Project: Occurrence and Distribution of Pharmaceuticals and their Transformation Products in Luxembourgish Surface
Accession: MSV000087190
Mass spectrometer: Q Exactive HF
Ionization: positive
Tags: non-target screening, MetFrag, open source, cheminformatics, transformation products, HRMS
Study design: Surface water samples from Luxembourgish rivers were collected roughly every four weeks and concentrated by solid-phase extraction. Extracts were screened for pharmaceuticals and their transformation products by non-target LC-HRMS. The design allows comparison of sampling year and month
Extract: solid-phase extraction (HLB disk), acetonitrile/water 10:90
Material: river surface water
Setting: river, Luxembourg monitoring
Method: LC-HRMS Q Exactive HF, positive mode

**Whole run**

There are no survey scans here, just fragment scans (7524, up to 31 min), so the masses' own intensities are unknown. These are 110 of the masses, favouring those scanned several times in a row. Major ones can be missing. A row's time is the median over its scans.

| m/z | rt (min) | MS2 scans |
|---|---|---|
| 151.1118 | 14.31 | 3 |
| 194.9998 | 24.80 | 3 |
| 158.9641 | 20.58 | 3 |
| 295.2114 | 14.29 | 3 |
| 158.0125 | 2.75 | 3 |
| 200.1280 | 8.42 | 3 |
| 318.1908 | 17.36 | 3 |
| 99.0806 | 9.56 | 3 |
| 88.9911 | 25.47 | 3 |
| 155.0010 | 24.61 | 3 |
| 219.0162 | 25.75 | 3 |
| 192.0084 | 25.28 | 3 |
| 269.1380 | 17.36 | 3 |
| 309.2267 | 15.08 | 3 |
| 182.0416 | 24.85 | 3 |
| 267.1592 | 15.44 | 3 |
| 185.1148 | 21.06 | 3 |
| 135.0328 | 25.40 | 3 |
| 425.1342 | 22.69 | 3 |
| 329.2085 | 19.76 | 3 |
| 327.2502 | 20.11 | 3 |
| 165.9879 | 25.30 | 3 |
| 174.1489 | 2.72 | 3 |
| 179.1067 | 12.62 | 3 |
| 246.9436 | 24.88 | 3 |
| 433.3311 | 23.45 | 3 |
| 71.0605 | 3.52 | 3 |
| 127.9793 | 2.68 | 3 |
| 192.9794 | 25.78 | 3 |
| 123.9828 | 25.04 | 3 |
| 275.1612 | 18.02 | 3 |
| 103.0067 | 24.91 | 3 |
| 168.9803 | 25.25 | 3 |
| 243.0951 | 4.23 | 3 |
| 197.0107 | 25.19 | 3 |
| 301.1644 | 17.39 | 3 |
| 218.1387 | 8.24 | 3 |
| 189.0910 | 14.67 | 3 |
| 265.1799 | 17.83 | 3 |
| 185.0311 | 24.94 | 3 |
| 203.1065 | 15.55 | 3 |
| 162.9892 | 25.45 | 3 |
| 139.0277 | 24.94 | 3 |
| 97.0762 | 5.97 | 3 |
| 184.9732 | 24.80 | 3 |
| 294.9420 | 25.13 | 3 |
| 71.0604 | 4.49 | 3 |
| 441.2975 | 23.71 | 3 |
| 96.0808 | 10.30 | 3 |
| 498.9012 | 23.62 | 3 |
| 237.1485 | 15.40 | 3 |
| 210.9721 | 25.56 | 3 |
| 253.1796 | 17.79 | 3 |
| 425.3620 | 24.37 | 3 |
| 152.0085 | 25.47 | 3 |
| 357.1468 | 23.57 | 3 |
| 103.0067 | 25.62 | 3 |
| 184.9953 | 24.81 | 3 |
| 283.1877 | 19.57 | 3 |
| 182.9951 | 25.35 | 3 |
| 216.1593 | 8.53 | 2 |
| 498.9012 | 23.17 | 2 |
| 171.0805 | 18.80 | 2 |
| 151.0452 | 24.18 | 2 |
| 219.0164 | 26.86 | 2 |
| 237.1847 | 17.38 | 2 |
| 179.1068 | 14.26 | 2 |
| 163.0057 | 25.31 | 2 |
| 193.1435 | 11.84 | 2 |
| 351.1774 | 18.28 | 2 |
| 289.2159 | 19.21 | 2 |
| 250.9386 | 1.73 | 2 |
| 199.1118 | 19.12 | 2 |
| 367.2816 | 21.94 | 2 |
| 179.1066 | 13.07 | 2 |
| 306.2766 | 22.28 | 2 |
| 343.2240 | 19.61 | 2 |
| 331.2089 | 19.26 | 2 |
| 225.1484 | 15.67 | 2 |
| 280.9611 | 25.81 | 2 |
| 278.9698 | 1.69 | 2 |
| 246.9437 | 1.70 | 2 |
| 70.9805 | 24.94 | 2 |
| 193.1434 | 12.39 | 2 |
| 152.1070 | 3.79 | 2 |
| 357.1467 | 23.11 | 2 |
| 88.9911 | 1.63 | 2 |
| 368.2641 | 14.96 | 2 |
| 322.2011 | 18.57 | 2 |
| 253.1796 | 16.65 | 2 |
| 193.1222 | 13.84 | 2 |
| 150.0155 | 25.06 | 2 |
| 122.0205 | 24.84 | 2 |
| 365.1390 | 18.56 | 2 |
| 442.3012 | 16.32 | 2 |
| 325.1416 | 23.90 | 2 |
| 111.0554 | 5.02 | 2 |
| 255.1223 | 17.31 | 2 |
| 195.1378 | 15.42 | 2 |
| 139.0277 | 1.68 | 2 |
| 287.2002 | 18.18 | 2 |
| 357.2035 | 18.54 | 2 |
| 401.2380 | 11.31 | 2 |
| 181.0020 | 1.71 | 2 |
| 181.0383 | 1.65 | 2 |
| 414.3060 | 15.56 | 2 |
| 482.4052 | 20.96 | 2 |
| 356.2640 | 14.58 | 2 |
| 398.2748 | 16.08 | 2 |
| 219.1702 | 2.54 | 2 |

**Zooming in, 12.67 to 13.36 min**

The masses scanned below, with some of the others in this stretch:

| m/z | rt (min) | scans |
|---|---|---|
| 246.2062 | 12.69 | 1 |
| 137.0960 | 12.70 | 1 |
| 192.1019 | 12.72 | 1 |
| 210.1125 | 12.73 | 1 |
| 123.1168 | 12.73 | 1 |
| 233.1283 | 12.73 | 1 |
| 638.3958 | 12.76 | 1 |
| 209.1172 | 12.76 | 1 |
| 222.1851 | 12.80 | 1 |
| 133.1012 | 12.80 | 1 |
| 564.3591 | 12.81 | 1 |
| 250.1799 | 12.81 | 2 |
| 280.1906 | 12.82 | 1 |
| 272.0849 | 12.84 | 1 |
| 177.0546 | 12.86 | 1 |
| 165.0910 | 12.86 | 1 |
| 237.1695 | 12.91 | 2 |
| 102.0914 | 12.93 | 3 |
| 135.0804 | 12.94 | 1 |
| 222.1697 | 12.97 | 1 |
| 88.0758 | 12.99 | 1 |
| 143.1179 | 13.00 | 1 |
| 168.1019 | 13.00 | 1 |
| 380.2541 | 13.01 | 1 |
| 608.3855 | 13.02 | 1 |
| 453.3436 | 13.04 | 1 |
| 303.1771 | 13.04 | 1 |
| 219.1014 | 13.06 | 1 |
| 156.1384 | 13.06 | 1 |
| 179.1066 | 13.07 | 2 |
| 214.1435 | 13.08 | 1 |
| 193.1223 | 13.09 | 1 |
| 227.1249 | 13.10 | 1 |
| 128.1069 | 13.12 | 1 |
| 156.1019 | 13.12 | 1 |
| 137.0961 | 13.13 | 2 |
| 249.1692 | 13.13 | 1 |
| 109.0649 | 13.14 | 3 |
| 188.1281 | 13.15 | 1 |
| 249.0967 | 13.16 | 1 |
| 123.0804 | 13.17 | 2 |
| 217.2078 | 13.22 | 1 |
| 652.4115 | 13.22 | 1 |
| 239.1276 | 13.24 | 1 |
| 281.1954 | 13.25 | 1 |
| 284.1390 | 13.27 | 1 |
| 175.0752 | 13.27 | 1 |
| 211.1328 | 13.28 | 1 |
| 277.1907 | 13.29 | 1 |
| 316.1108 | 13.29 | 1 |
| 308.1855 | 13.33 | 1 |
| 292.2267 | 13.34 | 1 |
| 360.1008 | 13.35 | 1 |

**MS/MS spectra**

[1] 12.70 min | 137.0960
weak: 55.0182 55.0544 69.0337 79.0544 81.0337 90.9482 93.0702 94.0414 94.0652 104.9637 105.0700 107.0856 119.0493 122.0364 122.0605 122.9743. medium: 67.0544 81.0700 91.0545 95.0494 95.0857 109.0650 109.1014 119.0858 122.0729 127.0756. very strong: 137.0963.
The ion is C9H13O+. (p = 1.00).
Fragment ions:
  137.0963 = precursor
  122.0729 = C8H10O+•
  119.0858 = C9H11+ loss of H2O
  109.1014 = C8H13+ loss of CO
  109.0650 = C7H9O+ loss of C2H4
  107.0856 = C8H11+ loss of CH2O
  105.0700 = C8H9+ loss of CH4O
  95.0857 = C7H11+ loss of C2H2O
  95.0494 = C6H7O+ loss of C3H6
  93.0702 = C7H9+ loss of C2H4O
  91.0545 = C7H7+ loss of C2H6O
  81.0700 = C6H9+ loss of C3H4O
  81.0337 = C5H5O+ loss of C4H8
  79.0544 = C6H7+ loss of C3H6O
  69.0337 = C4H5O+ loss of C5H8
  67.0544 = C5H7+ loss of C4H6O
  55.0544 = C4H7+ loss of C5H6O
  55.0182 = C3H3O+ loss of C6H10

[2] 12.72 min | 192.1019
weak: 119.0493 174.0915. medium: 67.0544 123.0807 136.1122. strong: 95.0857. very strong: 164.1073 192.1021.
The ion is C11H14NO2+. (p = 0.98).
Fragment ions:
  192.1021 = precursor
  174.0915 = C11H12NO+ loss of H2O
  164.1073 = C10H14NO+ loss of CO
  136.1122 = C9H14N+ loss of C2O2
  123.0807 = C8H11O+ loss of C3H3NO
  119.0493 = C8H7O+ loss of C3H7NO
  95.0857 = C7H11+ loss of C4H3NO2
  67.0544 = C5H7+

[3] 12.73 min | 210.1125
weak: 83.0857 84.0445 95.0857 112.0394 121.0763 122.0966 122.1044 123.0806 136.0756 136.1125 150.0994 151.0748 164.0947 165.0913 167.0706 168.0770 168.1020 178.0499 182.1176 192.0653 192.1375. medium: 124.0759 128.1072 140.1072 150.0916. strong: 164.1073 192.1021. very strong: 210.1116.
C11H16NO3+; most likely C11H15NO3 as [M+H]+. No structure assigned. (p = 0.82).
Fragment ions:
  210.1116 = precursor
  192.1021 = C11H14NO2+ loss of H2O
  182.1176 = C10H16NO2+ loss of CO
  168.1020 = C9H14NO2+ loss of C2H2O
  167.0706 = C9H11O3+ loss of C2H5N
  165.0913 = C10H13O2+ loss of CH3NO
  164.1073 = C10H14NO+ loss of CH2O2
  151.0748 = C9H11O2+ loss of C2H5NO
  150.0916 = C9H12NO+ loss of C2H4O2
  140.1072 = C8H14NO+ loss of C3H2O2
  136.1125 = C9H14N+ loss of C2H2O3
  136.0756 = C8H10NO+ loss of C3H6O2
  128.1072 = C7H14NO+ loss of C4H2O2
  124.0759 = C7H10NO+ loss of C4H6O2
  123.0806 = C8H11O+ loss of C3H5NO2
  122.0966 = C8H12N+ loss of C3H4O3
  112.0394 = C5H6NO2+ loss of C6H10O
  95.0857 = C7H11+
  84.0445 = C4H6NO+
  83.0857 = C6H11+

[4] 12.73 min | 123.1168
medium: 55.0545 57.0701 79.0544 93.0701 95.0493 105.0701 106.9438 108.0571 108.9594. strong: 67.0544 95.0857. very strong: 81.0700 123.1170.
The ion is C9H15+. (p = 1.00).
Fragment ions:
  123.1170 = precursor
  95.0857 = C7H11+ loss of C2H4
  93.0701 = C7H9+ loss of C2H6
  81.0700 = C6H9+ loss of C3H6
  79.0544 = C6H7+ loss of C3H8
  67.0544 = C5H7+ loss of C4H8
  57.0701 = C4H9+ loss of C5H6
  55.0545 = C4H7+ loss of C5H8

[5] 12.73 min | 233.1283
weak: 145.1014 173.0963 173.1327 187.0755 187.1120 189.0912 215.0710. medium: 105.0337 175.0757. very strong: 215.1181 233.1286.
C13H17N2O2+; most likely C13H16N2O2 as [M+H]+. No structure assigned. (p = 0.94).
Structure candidates for C13H16N2O2 [M+H]+, most likely first:
  Pirmagrel, O=C(O)CCCCCc1cccc2cncn12, p=14%
  none of these, p=86%
Fragment ions:
  233.1286 = precursor
  215.1181 = C13H15N2O+ loss of H2O
  189.0912 = C12H13O2+ loss of CH4N2
  187.0755 = C12H11O2+ loss of CH6N2
  175.0757 = C11H11O2+ loss of C2H6N2
  173.0963 = C12H13O+ loss of CH4N2O
  145.1014 = C11H13+ loss of C2H4N2O2
  105.0337 = C7H5O+

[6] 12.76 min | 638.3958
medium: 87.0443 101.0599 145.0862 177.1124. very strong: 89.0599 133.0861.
C27H60NO15+; most likely C27H56O15 as [M+NH4]+. No structure assigned. (p = 0.96). Class: Glycerolipids.
Structure candidates for C27H56O15 [M+NH4]+, most likely first:
  OCCOCCOCCOCCOCCOCCOCCOCCOCCOCCOCCOCOCCOCCO, p=11%
  OCCOCCOCCOCCOCCOCCOCC(O)COCCOCCOCCOCCOCCOCCO (in silico), p=10%
  none of these, p=79%
Fragment ions:
  177.1124 = C8H17O4+
  145.0862 = C7H13O3+
  133.0861 = C6H13O3+
  101.0599 = C5H9O2+
  89.0599 = C4H9O2+
  87.0443 = C4H7O2+

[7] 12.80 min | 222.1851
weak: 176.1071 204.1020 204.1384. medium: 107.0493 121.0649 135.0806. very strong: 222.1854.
The ion is C14H24NO+. (p = 1.00). Class: Benzene and substituted derivatives.
Fragment ions:
  222.1854 = precursor
  135.0806 = C9H11O+ loss of C5H13N
  121.0649 = C8H9O+
  107.0493 = C7H7O+

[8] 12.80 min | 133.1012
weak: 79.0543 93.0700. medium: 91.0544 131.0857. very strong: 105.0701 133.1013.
The ion is C10H13+. May be an in-source fragment. (p = 1.00).
Fragment ions:
  133.1013 = precursor
  105.0701 = C8H9+ loss of C2H4
  93.0700 = C7H9+ loss of C3H4
  91.0544 = C7H7+ loss of C3H6
  79.0543 = C6H7+ loss of C4H6

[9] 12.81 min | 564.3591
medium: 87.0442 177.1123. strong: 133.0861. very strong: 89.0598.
Level 3: C24H50O13 | [M+NH4]+ | dodecaethylene glycol or isomer | C(COCCOCCOCCOCCOCCOCCO)OCCOCCOCCOCCOCCO. Belongs to Organooxygen compounds.
Fragment ions:
  177.1123 = C8H17O4+
  133.0861 = C6H13O3+
  89.0598 = C4H9O2+
  87.0442 = C4H7O2+

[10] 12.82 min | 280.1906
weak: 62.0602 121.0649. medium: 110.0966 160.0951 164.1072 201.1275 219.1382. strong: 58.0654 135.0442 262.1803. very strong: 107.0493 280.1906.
The ion is C16H26NO3+. (p = 1.00).
Fragment ions:
  280.1906 = precursor
  262.1803 = C16H24NO2+ loss of H2O
  219.1382 = C14H19O2+ loss of C2H7NO
  201.1275 = C14H17O+
  164.1072 = C10H14NO+
  135.0442 = C8H7O2+
  121.0649 = C8H9O+
  110.0966 = C7H12N+
  107.0493 = C7H7O+
  62.0602 = C2H8NO+
  58.0654 = C3H8N+

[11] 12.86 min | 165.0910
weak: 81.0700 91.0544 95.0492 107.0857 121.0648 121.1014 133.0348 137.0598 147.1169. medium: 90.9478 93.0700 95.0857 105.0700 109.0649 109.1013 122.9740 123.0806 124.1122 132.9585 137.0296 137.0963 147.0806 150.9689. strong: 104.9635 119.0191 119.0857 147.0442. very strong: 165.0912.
The ion is C10H13O2+. (p = 1.00).
Fragment ions:
  165.0912 = precursor
  147.0806 = C10H11O+ loss of H2O
  137.0963 = C9H13O+ loss of CO
  137.0598 = C8H9O2+ loss of C2H4
  123.0806 = C8H11O+ loss of C2H2O
  121.1014 = C9H13+ loss of CO2
  121.0648 = C8H9O+ loss of C2H4O
  119.0857 = C9H11+ loss of CH2O2
  109.1013 = C8H13+ loss of C2O2
  109.0649 = C7H9O+ loss of C3H4O
  107.0857 = C8H11+ loss of C2H2O2
  105.0700 = C8H9+ loss of C2H4O2
  95.0857 = C7H11+ loss of C3H2O2
  95.0492 = C6H7O+ loss of C4H6O
  93.0700 = C7H9+ loss of C3H4O2
  91.0544 = C7H7+ loss of C3H6O2
  81.0700 = C6H9+ loss of C4H4O2

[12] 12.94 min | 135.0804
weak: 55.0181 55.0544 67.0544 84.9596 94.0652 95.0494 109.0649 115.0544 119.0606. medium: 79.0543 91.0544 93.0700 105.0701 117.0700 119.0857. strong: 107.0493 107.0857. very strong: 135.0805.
The ion is C9H11O+. (p = 1.00).
Fragment ions:
  135.0805 = precursor
  117.0700 = C9H9+ loss of H2O
  109.0649 = C7H9O+ loss of C2H2
  107.0857 = C8H11+ loss of CO
  107.0493 = C7H7O+ loss of C2H4
  105.0701 = C8H9+ loss of CH2O
  95.0494 = C6H7O+ loss of C3H4
  93.0700 = C7H9+ loss of C2H2O
  91.0544 = C7H7+ loss of C2H4O
  79.0543 = C6H7+ loss of C3H4O
  67.0544 = C5H7+ loss of C4H4O
  55.0544 = C4H7+ loss of C5H4O
  55.0181 = C3H3O+ loss of C6H8

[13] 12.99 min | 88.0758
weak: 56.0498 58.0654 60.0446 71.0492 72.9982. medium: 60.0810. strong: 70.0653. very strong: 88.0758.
C4H10NO+; most likely C4H9NO as [M+H]+. No structure assigned. (p = 0.79).
Structure candidates for C4H9NO [M+H]+, most likely first:
  2-methylazetidin-2-ol, CC1(O)CCN1, p=4%
  3-aminobut-3-en-2-ol, C=C(N)C(C)O, p=4%
  1-imino-2-methylpropan-2-ol, CC(C)(O)C=N, p=3%
  none of these, p=89%
Fragment ions:
  88.0758 = precursor
  71.0492 = C4H7O+ loss of NH3
  70.0653 = C4H8N+ loss of H2O
  60.0810 = C3H10N+ loss of CO
  60.0446 = C2H6NO+ loss of C2H4
  58.0654 = C3H8N+ loss of CH2O
  56.0498 = C3H6N+ loss of CH4O

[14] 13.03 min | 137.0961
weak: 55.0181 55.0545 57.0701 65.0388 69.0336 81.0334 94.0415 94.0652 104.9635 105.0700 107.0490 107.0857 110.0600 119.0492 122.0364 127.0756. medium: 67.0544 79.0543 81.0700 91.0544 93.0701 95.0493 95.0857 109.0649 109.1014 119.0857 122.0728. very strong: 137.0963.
The ion is C9H13O+. (p = 1.00).
Fragment ions:
  137.0963 = precursor
  122.0728 = C8H10O+•
  119.0857 = C9H11+ loss of H2O
  109.1014 = C8H13+ loss of CO
  109.0649 = C7H9O+ loss of C2H4
  107.0857 = C8H11+ loss of CH2O
  107.0490 = C7H7O+ loss of C2H6
  105.0700 = C8H9+ loss of CH4O
  95.0857 = C7H11+ loss of C2H2O
  95.0493 = C6H7O+ loss of C3H6
  93.0701 = C7H9+ loss of C2H4O
  91.0544 = C7H7+ loss of C2H6O
  81.0700 = C6H9+ loss of C3H4O
  81.0334 = C5H5O+ loss of C4H8
  79.0543 = C6H7+ loss of C3H6O
  69.0336 = C4H5O+ loss of C5H8
  67.0544 = C5H7+ loss of C4H6O
  65.0388 = C5H5+ loss of C4H8O
  57.0701 = C4H9+ loss of C5H4O
  55.0545 = C4H7+ loss of C5H6O
  55.0181 = C3H3O+ loss of C6H10

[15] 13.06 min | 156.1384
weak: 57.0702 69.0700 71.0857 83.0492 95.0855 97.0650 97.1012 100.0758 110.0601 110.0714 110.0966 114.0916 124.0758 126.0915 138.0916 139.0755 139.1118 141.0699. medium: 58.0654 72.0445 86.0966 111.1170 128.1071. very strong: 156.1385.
The ion is C9H18NO+. (p = 1.00).
Fragment ions:
  156.1385 = precursor
  139.1118 = C9H15O+ loss of NH3
  128.1071 = C7H14NO+ loss of C2H4
  126.0915 = C7H12NO+ loss of C2H6
  114.0916 = C6H12NO+ loss of C3H6
  111.1170 = C8H15+ loss of CH3NO
  110.0966 = C7H12N+ loss of C2H6O
  100.0758 = C5H10NO+ loss of C4H8
  97.1012 = C7H13+ loss of C2H5NO
  97.0650 = C6H9O+ loss of C3H9N
  95.0855 = C7H11+ loss of C2H7NO
  86.0966 = C5H12N+ loss of C4H6O
  83.0492 = C5H7O+ loss of C4H11N
  72.0445 = C3H6NO+ loss of C6H12
  71.0857 = C5H11+ loss of C4H7NO
  69.0700 = C5H9+ loss of C4H9NO
  58.0654 = C3H8N+ loss of C6H10O
  57.0702 = C4H9+ loss of C5H9NO

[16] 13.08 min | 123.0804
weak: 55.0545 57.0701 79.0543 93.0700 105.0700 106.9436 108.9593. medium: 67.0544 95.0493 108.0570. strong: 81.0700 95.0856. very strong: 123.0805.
The ion is C8H11O+. (p = 1.00). Class: Phenols.
Fragment ions:
  123.0805 = precursor
  108.0570 = C7H8O+•
  105.0700 = C8H9+ loss of H2O
  95.0856 = C7H11+ loss of CO
  95.0493 = C6H7O+ loss of C2H4
  93.0700 = C7H9+ loss of CH2O
  81.0700 = C6H9+ loss of C2H2O
  79.0543 = C6H7+ loss of C2H4O
  67.0544 = C5H7+ loss of C3H4O
  57.0701 = C4H9+ loss of C4H2O
  55.0545 = C4H7+ loss of C4H4O

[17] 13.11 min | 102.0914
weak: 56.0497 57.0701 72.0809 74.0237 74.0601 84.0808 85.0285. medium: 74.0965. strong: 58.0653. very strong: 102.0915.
The ion is C5H12NO+. (p = 1.00).
Fragment ions:
  102.0915 = precursor
  84.0808 = C5H10N+ loss of H2O
  74.0965 = C4H12N+ loss of CO
  74.0601 = C3H8NO+ loss of C2H4
  72.0809 = C4H10N+ loss of CH2O
  58.0653 = C3H8N+ loss of C2H4O
  57.0701 = C4H9+ loss of CH3NO
  56.0497 = C3H6N+ loss of C2H6O

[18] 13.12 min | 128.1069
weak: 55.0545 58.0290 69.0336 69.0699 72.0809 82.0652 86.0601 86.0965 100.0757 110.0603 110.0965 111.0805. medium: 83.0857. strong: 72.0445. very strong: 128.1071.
The ion is C7H14NO+. (p = 1.00). Class: Carboxylic acids and derivatives.
Fragment ions:
  128.1071 = precursor
  111.0805 = C7H11O+ loss of NH3
  110.0965 = C7H12N+ loss of H2O
  100.0757 = C5H10NO+ loss of C2H4
  86.0965 = C5H12N+ loss of C2H2O
  86.0601 = C4H8NO+ loss of C3H6
  83.0857 = C6H11+ loss of CH3NO
  82.0652 = C5H8N+ loss of C2H6O
  72.0809 = C4H10N+ loss of C3H4O
  72.0445 = C3H6NO+ loss of C4H8
  69.0699 = C5H9+ loss of C2H5NO
  69.0336 = C4H5O+ loss of C3H9N
  58.0290 = C2H4NO+ loss of C5H10
  55.0545 = C4H7+ loss of C3H7NO

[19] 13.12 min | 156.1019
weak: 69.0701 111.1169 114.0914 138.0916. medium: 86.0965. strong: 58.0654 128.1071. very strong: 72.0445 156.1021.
The ion is C8H14NO2+. (p = 1.00).
Fragment ions:
  156.1021 = precursor
  138.0916 = C8H12NO+ loss of H2O
  128.1071 = C7H14NO+ loss of CO
  114.0914 = C6H12NO+ loss of C2H2O
  86.0965 = C5H12N+ loss of C3H2O2
  72.0445 = C3H6NO+ loss of C5H8O
  69.0701 = C5H9+ loss of C3H5NO2
  58.0654 = C3H8N+ loss of C5H6O2

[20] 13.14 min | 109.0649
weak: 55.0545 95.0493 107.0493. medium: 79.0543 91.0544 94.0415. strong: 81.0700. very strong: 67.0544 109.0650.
The ion is C7H9O+. (p = 1.00).
Fragment ions:
  109.0650 = precursor
  95.0493 = C6H7O+ loss of CH2
  94.0415 = C6H6O+•
  91.0544 = C7H7+ loss of H2O
  81.0700 = C6H9+ loss of CO
  79.0543 = C6H7+ loss of CH2O
  67.0544 = C5H7+ loss of C2H2O
  55.0545 = C4H7+ loss of C3H2O

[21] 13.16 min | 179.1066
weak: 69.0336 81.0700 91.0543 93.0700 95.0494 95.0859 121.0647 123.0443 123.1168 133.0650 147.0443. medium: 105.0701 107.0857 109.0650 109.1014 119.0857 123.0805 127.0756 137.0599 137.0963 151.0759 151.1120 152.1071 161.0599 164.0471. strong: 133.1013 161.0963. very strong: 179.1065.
The ion is C11H15O2+. (p = 1.00).
Fragment ions:
  179.1065 = precursor
  161.0963 = C11H13O+ loss of H2O
  151.1120 = C10H15O+ loss of CO
  151.0759 = C9H11O2+ loss of C2H4
  137.0963 = C9H13O+ loss of C2H2O
  137.0599 = C8H9O2+ loss of C3H6
  133.1013 = C10H13+ loss of CH2O2
  133.0650 = C9H9O+ loss of C2H6O
  127.0756 = C7H11O2+ loss of C4H4
  123.1168 = C9H15+ loss of C2O2
  123.0805 = C8H11O+ loss of C3H4O
  123.0443 = C7H7O2+ loss of C4H8
  121.0647 = C8H9O+ loss of C3H6O
  119.0857 = C9H11+ loss of C2H4O2
  109.1014 = C8H13+ loss of C3H2O2
  109.0650 = C7H9O+ loss of C4H6O
  107.0857 = C8H11+ loss of C3H4O2
  105.0701 = C8H9+ loss of C3H6O2
  95.0859 = C7H11+ loss of C4H4O2
  95.0494 = C6H7O+ loss of C5H8O
  93.0700 = C7H9+ loss of C4H6O2
  91.0543 = C7H7+ loss of C4H8O2
  81.0700 = C6H9+ loss of C5H6O2
  69.0336 = C4H5O+

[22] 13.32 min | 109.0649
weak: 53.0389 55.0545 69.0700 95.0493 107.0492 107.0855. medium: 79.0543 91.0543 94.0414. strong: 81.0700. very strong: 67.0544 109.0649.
The ion is C7H9O+. (p = 1.00).
Fragment ions:
  109.0649 = precursor
  95.0493 = C6H7O+ loss of CH2
  94.0414 = C6H6O+•
  91.0543 = C7H7+ loss of H2O
  81.0700 = C6H9+ loss of CO
  79.0543 = C6H7+ loss of CH2O
  67.0544 = C5H7+ loss of C2H2O
  55.0545 = C4H7+ loss of C3H2O
  53.0389 = C4H5+ loss of C3H4O

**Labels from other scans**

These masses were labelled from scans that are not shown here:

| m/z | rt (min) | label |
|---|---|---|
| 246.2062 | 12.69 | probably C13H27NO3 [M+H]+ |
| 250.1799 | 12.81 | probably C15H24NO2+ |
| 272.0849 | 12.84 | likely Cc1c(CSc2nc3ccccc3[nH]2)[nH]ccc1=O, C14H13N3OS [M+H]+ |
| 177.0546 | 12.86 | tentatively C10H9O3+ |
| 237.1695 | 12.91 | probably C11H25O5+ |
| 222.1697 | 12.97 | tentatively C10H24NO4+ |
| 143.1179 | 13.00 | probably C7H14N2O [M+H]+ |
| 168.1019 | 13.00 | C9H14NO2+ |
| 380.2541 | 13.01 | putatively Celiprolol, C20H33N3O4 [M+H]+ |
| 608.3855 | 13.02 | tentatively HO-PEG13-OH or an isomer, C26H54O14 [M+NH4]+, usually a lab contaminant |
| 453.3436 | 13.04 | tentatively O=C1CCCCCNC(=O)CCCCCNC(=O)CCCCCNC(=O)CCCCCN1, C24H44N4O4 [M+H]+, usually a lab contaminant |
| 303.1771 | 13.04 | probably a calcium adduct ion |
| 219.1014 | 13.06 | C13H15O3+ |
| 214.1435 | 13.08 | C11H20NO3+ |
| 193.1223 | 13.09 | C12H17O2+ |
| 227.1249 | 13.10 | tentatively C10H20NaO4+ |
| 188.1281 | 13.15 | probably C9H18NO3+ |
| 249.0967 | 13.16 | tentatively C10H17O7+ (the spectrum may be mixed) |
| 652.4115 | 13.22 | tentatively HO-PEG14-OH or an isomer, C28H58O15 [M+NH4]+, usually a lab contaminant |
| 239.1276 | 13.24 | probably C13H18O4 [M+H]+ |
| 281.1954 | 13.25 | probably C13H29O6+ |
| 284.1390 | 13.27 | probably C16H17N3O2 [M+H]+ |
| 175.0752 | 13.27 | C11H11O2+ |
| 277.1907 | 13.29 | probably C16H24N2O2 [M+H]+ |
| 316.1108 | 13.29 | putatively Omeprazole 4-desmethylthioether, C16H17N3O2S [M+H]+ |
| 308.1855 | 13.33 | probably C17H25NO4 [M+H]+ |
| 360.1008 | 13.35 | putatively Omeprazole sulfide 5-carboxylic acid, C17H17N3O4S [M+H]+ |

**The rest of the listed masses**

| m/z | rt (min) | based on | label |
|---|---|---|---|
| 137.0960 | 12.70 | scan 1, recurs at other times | C9H13O+ (perhaps background, or a peak's tail) |
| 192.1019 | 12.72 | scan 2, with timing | probably [M+H-H2O]+ of the molecule that gives 210.1125 (C11H15NO3) |
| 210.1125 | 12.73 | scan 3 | probably C11H15NO3 [M+H]+ |
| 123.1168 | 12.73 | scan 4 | C9H15+ |
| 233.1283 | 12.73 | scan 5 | probably C13H16N2O2 [M+H]+ |
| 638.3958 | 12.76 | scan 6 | probably C27H56O15 [M+NH4]+, in a PEG-type series, so probably a contaminant |
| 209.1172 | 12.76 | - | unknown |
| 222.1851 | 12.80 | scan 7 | C14H24NO+ |
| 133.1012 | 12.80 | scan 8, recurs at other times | C10H13+ (perhaps background, or a peak's tail) |
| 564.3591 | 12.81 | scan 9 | tentatively dodecaethylene glycol or an isomer, C24H50O13 [M+NH4]+, usually a lab contaminant |
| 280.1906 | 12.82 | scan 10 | C16H26NO3+ |
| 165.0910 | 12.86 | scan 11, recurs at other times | C10H13O2+ (perhaps background, or a peak's tail) |
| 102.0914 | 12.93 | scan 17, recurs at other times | C5H12NO+ (perhaps background, or a peak's tail) |
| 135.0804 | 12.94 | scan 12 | C9H11O+ |
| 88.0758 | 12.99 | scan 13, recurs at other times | probably C4H9NO [M+H]+ (perhaps background, or a peak's tail) |
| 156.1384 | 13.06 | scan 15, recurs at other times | C9H18NO+ (perhaps background, or a peak's tail) |
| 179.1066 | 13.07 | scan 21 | C11H15O2+ |
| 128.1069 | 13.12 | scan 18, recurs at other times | C7H14NO+ (perhaps background, or a peak's tail) |
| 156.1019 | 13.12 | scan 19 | C8H14NO2+ |
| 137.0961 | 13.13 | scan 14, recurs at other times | C9H13O+ (perhaps background, or a peak's tail) |
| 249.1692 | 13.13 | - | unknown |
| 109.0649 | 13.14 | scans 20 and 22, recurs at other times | C7H9O+ (perhaps background, or a peak's tail) |
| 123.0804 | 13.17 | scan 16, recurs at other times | C8H11O+ (perhaps background, or a peak's tail) |
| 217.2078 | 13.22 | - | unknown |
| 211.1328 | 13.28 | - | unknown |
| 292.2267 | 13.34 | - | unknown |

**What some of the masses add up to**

- At 12.73 min, 2 masses probably come from one molecule, C11H15NO3: 210.1125 [M+H]+ and 192.1019 [M+H-H2O]+.